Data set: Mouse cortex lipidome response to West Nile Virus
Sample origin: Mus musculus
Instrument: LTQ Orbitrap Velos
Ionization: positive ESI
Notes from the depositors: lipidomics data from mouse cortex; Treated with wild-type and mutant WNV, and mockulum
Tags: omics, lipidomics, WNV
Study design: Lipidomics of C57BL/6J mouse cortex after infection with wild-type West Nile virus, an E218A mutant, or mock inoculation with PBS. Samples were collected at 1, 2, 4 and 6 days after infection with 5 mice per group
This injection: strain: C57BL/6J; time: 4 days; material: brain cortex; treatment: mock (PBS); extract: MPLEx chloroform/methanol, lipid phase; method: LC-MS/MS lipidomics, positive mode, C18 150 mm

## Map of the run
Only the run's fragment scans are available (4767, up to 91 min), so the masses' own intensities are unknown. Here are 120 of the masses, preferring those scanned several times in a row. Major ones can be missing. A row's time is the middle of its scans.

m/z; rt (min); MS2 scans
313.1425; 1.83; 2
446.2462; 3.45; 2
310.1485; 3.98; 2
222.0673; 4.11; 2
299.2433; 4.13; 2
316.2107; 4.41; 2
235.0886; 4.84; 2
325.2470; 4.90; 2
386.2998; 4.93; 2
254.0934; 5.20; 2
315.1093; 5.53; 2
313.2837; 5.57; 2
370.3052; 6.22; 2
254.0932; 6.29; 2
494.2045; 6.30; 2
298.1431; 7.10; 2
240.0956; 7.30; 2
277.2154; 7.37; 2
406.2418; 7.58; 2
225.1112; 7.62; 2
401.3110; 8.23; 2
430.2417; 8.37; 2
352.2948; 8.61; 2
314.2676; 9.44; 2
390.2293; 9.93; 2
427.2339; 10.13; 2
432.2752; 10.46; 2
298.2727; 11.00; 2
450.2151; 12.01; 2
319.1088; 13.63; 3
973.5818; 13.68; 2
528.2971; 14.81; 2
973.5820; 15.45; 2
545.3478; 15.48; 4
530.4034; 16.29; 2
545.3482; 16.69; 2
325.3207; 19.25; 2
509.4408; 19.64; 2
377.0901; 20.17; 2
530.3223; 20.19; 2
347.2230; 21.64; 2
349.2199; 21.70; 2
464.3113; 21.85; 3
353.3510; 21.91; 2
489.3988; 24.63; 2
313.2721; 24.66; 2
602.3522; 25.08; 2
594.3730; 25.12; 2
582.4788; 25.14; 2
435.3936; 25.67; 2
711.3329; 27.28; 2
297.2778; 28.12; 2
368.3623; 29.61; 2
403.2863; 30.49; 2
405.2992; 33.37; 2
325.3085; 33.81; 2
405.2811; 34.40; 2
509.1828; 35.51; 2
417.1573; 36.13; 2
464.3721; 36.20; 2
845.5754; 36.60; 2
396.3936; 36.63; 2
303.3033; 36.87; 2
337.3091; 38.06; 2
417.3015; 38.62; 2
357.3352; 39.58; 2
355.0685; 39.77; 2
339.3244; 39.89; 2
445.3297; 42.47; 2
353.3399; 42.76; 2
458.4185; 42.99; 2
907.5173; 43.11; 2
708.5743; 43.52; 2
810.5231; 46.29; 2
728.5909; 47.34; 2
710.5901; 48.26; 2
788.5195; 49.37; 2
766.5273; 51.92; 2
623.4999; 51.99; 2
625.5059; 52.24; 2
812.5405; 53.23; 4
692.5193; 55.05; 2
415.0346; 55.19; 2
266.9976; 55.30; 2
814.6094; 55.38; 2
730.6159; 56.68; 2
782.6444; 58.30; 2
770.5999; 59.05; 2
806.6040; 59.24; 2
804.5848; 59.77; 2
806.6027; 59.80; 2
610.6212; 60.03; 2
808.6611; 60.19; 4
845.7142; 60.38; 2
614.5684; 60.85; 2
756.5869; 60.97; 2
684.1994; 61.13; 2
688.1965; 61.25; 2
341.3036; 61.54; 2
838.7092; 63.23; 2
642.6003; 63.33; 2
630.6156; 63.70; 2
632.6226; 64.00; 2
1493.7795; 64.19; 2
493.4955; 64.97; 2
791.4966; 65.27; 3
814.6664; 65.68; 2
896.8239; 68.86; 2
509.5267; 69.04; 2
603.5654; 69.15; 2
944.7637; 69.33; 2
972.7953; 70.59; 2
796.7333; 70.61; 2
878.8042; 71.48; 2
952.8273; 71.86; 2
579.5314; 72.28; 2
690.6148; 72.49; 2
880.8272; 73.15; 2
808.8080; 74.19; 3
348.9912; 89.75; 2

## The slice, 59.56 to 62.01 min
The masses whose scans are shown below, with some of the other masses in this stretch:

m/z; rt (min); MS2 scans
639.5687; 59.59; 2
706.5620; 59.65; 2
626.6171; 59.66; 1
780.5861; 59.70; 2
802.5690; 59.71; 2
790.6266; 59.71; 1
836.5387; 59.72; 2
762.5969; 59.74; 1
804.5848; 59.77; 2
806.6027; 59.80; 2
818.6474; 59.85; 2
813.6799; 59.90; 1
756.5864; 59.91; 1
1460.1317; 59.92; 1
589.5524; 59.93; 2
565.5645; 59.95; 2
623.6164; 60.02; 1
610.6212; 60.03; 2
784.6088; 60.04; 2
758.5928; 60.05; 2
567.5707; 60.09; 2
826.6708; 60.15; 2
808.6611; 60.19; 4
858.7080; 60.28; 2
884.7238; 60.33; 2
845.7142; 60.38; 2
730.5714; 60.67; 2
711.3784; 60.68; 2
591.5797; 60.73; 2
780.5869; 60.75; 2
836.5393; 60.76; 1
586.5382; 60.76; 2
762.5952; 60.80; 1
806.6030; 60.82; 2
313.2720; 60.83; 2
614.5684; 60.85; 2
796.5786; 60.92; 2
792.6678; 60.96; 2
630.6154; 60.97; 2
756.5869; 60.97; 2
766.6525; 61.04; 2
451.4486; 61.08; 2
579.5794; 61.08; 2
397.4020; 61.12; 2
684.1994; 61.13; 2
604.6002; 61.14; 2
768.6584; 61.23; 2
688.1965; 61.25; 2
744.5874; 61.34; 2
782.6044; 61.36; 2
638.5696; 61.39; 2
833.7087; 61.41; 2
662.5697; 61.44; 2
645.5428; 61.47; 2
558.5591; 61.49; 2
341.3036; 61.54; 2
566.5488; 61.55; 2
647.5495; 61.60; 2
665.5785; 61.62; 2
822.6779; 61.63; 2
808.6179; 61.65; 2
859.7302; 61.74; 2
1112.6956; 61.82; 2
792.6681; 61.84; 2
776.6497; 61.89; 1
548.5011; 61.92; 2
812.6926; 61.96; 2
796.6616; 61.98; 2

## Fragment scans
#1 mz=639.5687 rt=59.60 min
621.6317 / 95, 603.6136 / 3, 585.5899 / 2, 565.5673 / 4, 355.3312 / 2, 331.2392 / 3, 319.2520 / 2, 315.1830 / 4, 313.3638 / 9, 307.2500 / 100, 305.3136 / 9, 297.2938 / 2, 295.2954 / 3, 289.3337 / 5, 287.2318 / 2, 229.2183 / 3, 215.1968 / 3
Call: Ion formula probably C43H75O3+. This scan alone may not settle the call. Much of the strong signal is not assigned to this ion.

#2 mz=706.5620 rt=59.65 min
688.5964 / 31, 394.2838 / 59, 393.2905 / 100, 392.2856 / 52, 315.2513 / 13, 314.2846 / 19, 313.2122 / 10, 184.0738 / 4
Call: Ion formula probably C39H79NO7P+. The selected precursor is its M+2 isotope peak.

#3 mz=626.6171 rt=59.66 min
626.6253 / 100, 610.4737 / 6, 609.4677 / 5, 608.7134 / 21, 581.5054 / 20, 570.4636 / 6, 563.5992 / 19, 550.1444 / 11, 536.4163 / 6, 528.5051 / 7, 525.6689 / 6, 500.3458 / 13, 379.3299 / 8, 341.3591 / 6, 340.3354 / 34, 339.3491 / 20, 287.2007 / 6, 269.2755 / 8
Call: Unknown.

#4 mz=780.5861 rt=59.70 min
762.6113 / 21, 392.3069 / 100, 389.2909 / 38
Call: Probably PE 40:3, C45H84NO8P, as [M+H-H2O]+. (p = 0.81)

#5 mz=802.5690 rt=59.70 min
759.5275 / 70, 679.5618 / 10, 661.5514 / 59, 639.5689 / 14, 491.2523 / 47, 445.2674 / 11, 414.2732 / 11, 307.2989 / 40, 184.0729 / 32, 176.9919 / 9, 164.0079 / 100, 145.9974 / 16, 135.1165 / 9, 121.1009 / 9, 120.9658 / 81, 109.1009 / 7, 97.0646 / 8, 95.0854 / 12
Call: Ion formula probably C45H82NNaO7P+. (p = 0.88). Class: Glycerophospholipids.
Peak assignments: 759.5275 = C43H77NaO7P+ | 661.5514 = C43H74NaO3+ | 491.2523 = C25H41NaO6P+ | 445.2674 = C21H43NaO6P+ | 414.2732 = C20H42NNaO4P+ | 307.2989 = C21H39O+ | 176.9919 = C3H7NaO5P+ | 164.0079 = C2H8NNaO4P+ | 145.9974 = C2H6NNaO3P+ | 135.1165 = C10H15+ | 121.1009 = C9H13+ | 109.1009 = C8H13+ | 97.0646 = C6H9O+ | 95.0854 = C7H11+

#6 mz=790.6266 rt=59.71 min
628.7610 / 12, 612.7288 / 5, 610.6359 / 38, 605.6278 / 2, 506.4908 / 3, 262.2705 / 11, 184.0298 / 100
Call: Ion formula probably C44H89NO8P+. (p = 0.86) Class: Glycerophospholipids.

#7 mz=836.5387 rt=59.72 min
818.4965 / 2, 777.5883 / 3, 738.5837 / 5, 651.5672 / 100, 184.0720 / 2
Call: Ion formula probably C46H79NO10P+. (p = 0.55).
Peak assignments: 651.5672 = C44H75O3+

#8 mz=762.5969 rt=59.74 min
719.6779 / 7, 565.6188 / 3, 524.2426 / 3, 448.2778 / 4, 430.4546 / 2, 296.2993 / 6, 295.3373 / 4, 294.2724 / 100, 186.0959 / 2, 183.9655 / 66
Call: Ion formula probably C42H85NO8P+.

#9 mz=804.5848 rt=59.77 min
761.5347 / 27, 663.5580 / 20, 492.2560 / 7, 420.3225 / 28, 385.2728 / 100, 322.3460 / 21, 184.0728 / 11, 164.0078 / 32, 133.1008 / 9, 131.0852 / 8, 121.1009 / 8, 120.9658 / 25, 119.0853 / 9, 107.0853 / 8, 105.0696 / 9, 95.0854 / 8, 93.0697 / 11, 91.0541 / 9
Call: Ion formula probably C47H83NO7P+. (p = 0.89). Class: Glycerophospholipids.
Peak assignments: 761.5347 = C44H76NO7P+• | 420.3225 = C22H47NO4P+ | 385.2728 = C25H37O3+ | 322.3460 = C22H44N+ | 184.0728 = C5H15NO4P+ | 133.1008 = C10H13+ | 131.0852 = C10H11+ | 121.1009 = C9H13+ | 119.0853 = C9H11+ | 107.0853 = C8H11+ | 105.0696 = C8H9+ | 95.0854 = C7H11+ | 93.0697 = C7H9+ | 91.0541 = C7H7+

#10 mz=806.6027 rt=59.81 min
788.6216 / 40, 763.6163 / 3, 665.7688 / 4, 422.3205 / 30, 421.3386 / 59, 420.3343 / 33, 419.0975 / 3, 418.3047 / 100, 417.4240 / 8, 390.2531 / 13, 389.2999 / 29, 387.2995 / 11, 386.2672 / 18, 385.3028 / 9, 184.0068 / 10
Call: Ion formula probably C47H85NO7P+. This scan alone may not settle the call.

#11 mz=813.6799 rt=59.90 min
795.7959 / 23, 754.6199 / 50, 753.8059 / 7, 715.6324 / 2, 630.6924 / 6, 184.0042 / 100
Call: Ion formula probably C47H94N2O6P+. This scan alone may not settle the call.

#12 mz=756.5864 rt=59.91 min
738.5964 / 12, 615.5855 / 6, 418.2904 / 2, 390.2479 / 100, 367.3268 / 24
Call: The ion is C43H83NO7P+. This scan alone may not settle the call.

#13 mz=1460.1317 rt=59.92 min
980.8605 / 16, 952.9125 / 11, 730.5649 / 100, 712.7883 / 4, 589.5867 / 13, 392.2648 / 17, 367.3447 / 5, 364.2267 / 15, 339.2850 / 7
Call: Ion formula probably C82H161N2O14P2+. Another ion of the same compound would help confirm this. Much of the strong signal is not assigned to this ion.

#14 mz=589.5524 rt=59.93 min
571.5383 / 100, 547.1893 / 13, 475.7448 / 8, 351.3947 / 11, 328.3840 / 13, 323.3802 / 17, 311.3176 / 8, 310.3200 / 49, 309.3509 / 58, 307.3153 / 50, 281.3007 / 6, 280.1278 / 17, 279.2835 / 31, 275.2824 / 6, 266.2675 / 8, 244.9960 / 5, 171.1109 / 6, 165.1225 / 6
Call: The ion is C39H73O3+. This scan alone may not settle the call.

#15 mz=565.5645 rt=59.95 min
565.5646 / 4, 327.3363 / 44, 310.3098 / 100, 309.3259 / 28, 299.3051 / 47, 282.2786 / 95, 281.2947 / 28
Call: [M+H]+ of C36H72N2O2; probably N-[2-(hexadecanoylamino)ethyl]octadecanamide, CCCCCCCCCCCCCCCCCC(=O)NCCNC(=O)CCCCCCCCCCCCCCC or a near isomer. (p = 0.73). Class: Fatty Acyls.
Peak assignments: 565.5646 = C36H73N2O2+ (precursor) | 327.3363 = C20H43N2O+ | 310.3098 = C20H40NO+ | 309.3259 = C20H41N2+ | 299.3051 = C18H39N2O+ | 282.2786 = C18H36NO+ | 281.2947 = C18H37N2+

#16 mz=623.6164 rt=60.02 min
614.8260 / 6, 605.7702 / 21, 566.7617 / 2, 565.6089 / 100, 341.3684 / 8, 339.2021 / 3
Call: Likely inorganic or metal-containing ion. This scan alone may not settle the call. (p = 0.78)

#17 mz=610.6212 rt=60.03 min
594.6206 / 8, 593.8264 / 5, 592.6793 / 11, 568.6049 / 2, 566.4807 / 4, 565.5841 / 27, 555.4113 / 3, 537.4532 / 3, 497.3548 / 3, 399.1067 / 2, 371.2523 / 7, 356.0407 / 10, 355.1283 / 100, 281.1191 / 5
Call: Likely siloxane background ion. This scan alone may not settle the call. (p = 0.93)

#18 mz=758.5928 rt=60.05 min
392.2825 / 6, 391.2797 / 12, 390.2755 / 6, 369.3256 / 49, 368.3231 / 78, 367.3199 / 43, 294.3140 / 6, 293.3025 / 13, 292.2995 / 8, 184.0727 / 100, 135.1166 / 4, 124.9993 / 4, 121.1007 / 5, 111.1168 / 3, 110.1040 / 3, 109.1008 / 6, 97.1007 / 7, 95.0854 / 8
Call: Fragments with one fitting formula: 109.1008 C8H13+, 97.1007 C7H13+, 95.0854 C7H11+.

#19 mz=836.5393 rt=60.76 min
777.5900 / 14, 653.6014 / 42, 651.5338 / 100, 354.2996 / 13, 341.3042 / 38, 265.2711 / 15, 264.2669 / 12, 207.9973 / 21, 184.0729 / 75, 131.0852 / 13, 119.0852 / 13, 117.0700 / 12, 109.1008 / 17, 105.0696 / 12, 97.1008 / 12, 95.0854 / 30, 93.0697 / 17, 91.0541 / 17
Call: Likely formula C46H78NO10P ([M+H]+, ion C46H79NO10P+). (p = 0.94). Class: Glycerophospholipids.
Peak assignments: 354.2996 = C21H40NO3+ | 341.3042 = C21H41O3+ | 264.2669 = C18H34N+ | 184.0729 = C5H15NO4P+ | 131.0852 = C10H11+ | 119.0852 = C9H11+ | 117.0700 = C9H9+ | 109.1008 = C8H13+ | 105.0696 = C8H9+ | 97.1008 = C7H13+ | 95.0854 = C7H11+ | 93.0697 = C7H9+ | 91.0541 = C7H7+

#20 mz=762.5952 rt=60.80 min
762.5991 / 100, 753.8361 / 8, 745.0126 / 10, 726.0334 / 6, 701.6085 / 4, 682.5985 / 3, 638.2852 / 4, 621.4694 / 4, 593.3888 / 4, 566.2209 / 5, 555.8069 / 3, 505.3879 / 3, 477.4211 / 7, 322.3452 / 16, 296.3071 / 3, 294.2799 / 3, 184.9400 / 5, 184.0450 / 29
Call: Ion formula probably C42H85NO8P+. This scan alone may not settle the call.

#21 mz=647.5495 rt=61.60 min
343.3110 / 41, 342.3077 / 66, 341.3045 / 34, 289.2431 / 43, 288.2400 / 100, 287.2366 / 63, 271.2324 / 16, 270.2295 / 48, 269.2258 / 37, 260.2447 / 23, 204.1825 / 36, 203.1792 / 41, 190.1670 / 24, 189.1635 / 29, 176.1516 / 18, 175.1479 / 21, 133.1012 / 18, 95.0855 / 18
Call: Fragments with one fitting formula: 133.1012 C10H13+, 95.0855 C7H11+.

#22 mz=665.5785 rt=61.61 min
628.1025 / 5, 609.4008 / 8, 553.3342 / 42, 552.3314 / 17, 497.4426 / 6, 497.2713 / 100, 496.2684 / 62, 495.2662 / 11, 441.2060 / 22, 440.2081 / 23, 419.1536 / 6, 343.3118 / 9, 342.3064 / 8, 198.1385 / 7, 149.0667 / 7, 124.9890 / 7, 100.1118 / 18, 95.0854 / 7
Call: Fragments with one fitting formula: 100.1118 C6H14N+, 95.0854 C7H11+.

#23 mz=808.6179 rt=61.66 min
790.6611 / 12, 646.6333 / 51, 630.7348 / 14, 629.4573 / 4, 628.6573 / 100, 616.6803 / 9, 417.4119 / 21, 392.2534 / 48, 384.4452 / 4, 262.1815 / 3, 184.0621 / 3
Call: The ion is C47H87NO7P+. This scan alone may not settle the call.

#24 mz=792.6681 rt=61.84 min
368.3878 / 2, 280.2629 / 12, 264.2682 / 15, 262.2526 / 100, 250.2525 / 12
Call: Tentatively the lipid HexCer 42:2;O2 (C48H91NO8, [M+H-H2O]+). (p = 0.61).
Peak assignments: 280.2629 = C18H34NO+ | 264.2682 = C18H34N+ | 262.2526 = C18H32N+ | 250.2525 = C17H32N+

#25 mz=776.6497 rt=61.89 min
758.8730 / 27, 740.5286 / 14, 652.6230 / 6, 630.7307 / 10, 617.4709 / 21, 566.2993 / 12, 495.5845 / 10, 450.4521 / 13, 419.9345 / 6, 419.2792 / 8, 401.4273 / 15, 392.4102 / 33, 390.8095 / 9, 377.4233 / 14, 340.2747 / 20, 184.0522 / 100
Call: Probably PC O-36:0, C44H90NO7P, as [M+H]+.

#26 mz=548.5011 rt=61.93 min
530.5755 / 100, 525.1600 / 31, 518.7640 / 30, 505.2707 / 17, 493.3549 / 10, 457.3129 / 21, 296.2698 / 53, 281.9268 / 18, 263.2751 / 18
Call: Ion formula probably C35H66NO3+. This scan alone may not settle the call.

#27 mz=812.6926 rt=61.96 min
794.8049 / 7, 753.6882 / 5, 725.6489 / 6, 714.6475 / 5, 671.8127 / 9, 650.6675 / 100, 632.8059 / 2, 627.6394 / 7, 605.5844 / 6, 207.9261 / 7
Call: The ion is C48H94NO8+. This scan alone may not settle the call.

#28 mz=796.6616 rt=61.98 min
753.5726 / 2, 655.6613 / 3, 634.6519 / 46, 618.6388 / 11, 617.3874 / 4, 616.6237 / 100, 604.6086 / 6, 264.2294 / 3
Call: The ion is C47H90NO8+. This scan alone may not settle the call.

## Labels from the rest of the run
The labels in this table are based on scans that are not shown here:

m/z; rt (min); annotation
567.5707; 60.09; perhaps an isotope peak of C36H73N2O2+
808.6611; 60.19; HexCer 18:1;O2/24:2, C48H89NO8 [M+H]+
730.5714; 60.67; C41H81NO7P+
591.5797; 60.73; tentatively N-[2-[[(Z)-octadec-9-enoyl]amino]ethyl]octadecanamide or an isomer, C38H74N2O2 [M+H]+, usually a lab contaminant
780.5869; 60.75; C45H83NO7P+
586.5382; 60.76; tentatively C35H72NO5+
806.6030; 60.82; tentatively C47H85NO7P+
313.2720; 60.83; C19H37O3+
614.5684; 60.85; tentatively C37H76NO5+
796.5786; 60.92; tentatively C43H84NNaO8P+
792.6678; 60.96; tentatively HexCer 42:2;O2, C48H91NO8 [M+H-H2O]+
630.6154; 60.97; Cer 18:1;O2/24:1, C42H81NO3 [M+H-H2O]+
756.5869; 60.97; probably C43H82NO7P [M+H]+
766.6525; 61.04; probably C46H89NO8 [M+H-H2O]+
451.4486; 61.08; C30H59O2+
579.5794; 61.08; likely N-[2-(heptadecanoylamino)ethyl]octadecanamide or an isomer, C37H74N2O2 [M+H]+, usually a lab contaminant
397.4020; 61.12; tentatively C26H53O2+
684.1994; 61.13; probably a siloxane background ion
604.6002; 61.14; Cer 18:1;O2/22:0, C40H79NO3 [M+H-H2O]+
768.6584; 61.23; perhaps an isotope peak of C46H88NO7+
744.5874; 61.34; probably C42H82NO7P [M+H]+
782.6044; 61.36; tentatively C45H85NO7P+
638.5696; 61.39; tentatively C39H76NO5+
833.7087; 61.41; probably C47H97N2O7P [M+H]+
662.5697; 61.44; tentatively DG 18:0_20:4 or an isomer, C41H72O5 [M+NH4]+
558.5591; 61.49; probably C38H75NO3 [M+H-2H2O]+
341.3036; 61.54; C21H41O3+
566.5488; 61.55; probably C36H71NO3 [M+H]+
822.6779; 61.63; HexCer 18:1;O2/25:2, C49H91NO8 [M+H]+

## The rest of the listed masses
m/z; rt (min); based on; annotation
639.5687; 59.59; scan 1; tentatively C43H75O3+ (the spectrum may be mixed)
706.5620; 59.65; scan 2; perhaps an isotope peak of C39H79NO7P+
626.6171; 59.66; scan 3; unassigned
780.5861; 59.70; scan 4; likely PE 40:3, C45H84NO8P [M+H-H2O]+
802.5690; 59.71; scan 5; tentatively C45H82NNaO7P+
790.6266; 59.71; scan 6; tentatively C44H89NO8P+
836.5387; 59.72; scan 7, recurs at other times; tentatively C46H79NO10P+ (perhaps background, or a peak's tail)
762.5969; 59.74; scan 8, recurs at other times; tentatively C42H85NO8P+ (perhaps background, or a peak's tail)
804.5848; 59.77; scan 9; tentatively C47H83NO7P+
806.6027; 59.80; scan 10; tentatively C47H85NO7P+
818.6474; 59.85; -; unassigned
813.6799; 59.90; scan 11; tentatively C47H94N2O6P+
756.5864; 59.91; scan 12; probably C43H83NO7P+
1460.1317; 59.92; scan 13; tentatively C82H161N2O14P2+ (the spectrum may be mixed)
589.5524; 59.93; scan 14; probably C39H73O3+
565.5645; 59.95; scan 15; likely N-[2-(hexadecanoylamino)ethyl]octadecanamide or an isomer, C36H72N2O2 [M+H]+, usually a lab contaminant
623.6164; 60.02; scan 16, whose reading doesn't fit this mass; unassigned
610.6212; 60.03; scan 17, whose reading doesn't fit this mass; unassigned
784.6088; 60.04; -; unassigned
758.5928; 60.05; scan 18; unassigned
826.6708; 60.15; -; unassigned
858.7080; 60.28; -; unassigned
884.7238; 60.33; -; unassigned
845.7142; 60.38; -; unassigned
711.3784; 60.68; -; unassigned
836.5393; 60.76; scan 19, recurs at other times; probably C46H78NO10P [M+H]+ (perhaps background, or a peak's tail)
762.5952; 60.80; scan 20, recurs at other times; tentatively C42H85NO8P+ (perhaps background, or a peak's tail)
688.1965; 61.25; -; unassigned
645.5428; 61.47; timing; probably [M+H]+ of the molecule that gives 662.5697 (tentatively DG 18:0_20:4 or an isomer)
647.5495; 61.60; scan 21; unassigned
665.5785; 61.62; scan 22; unassigned
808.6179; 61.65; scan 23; probably C47H87NO7P+
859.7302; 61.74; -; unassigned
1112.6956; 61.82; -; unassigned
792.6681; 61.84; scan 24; tentatively HexCer 42:2;O2, C48H91NO8 [M+H-H2O]+
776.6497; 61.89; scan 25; likely PC O-36:0, C44H90NO7P [M+H]+
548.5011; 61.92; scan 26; tentatively C35H66NO3+
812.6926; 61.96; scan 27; probably C48H94NO8+
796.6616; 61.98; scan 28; probably C47H90NO8+

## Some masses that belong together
- At 61.44 min, 2 masses probably come from one molecule, tentatively DG 18:0_20:4 or an isomer (C41H72O5): 662.5697 [M+NH4]+ and 645.5428 [M+H]+.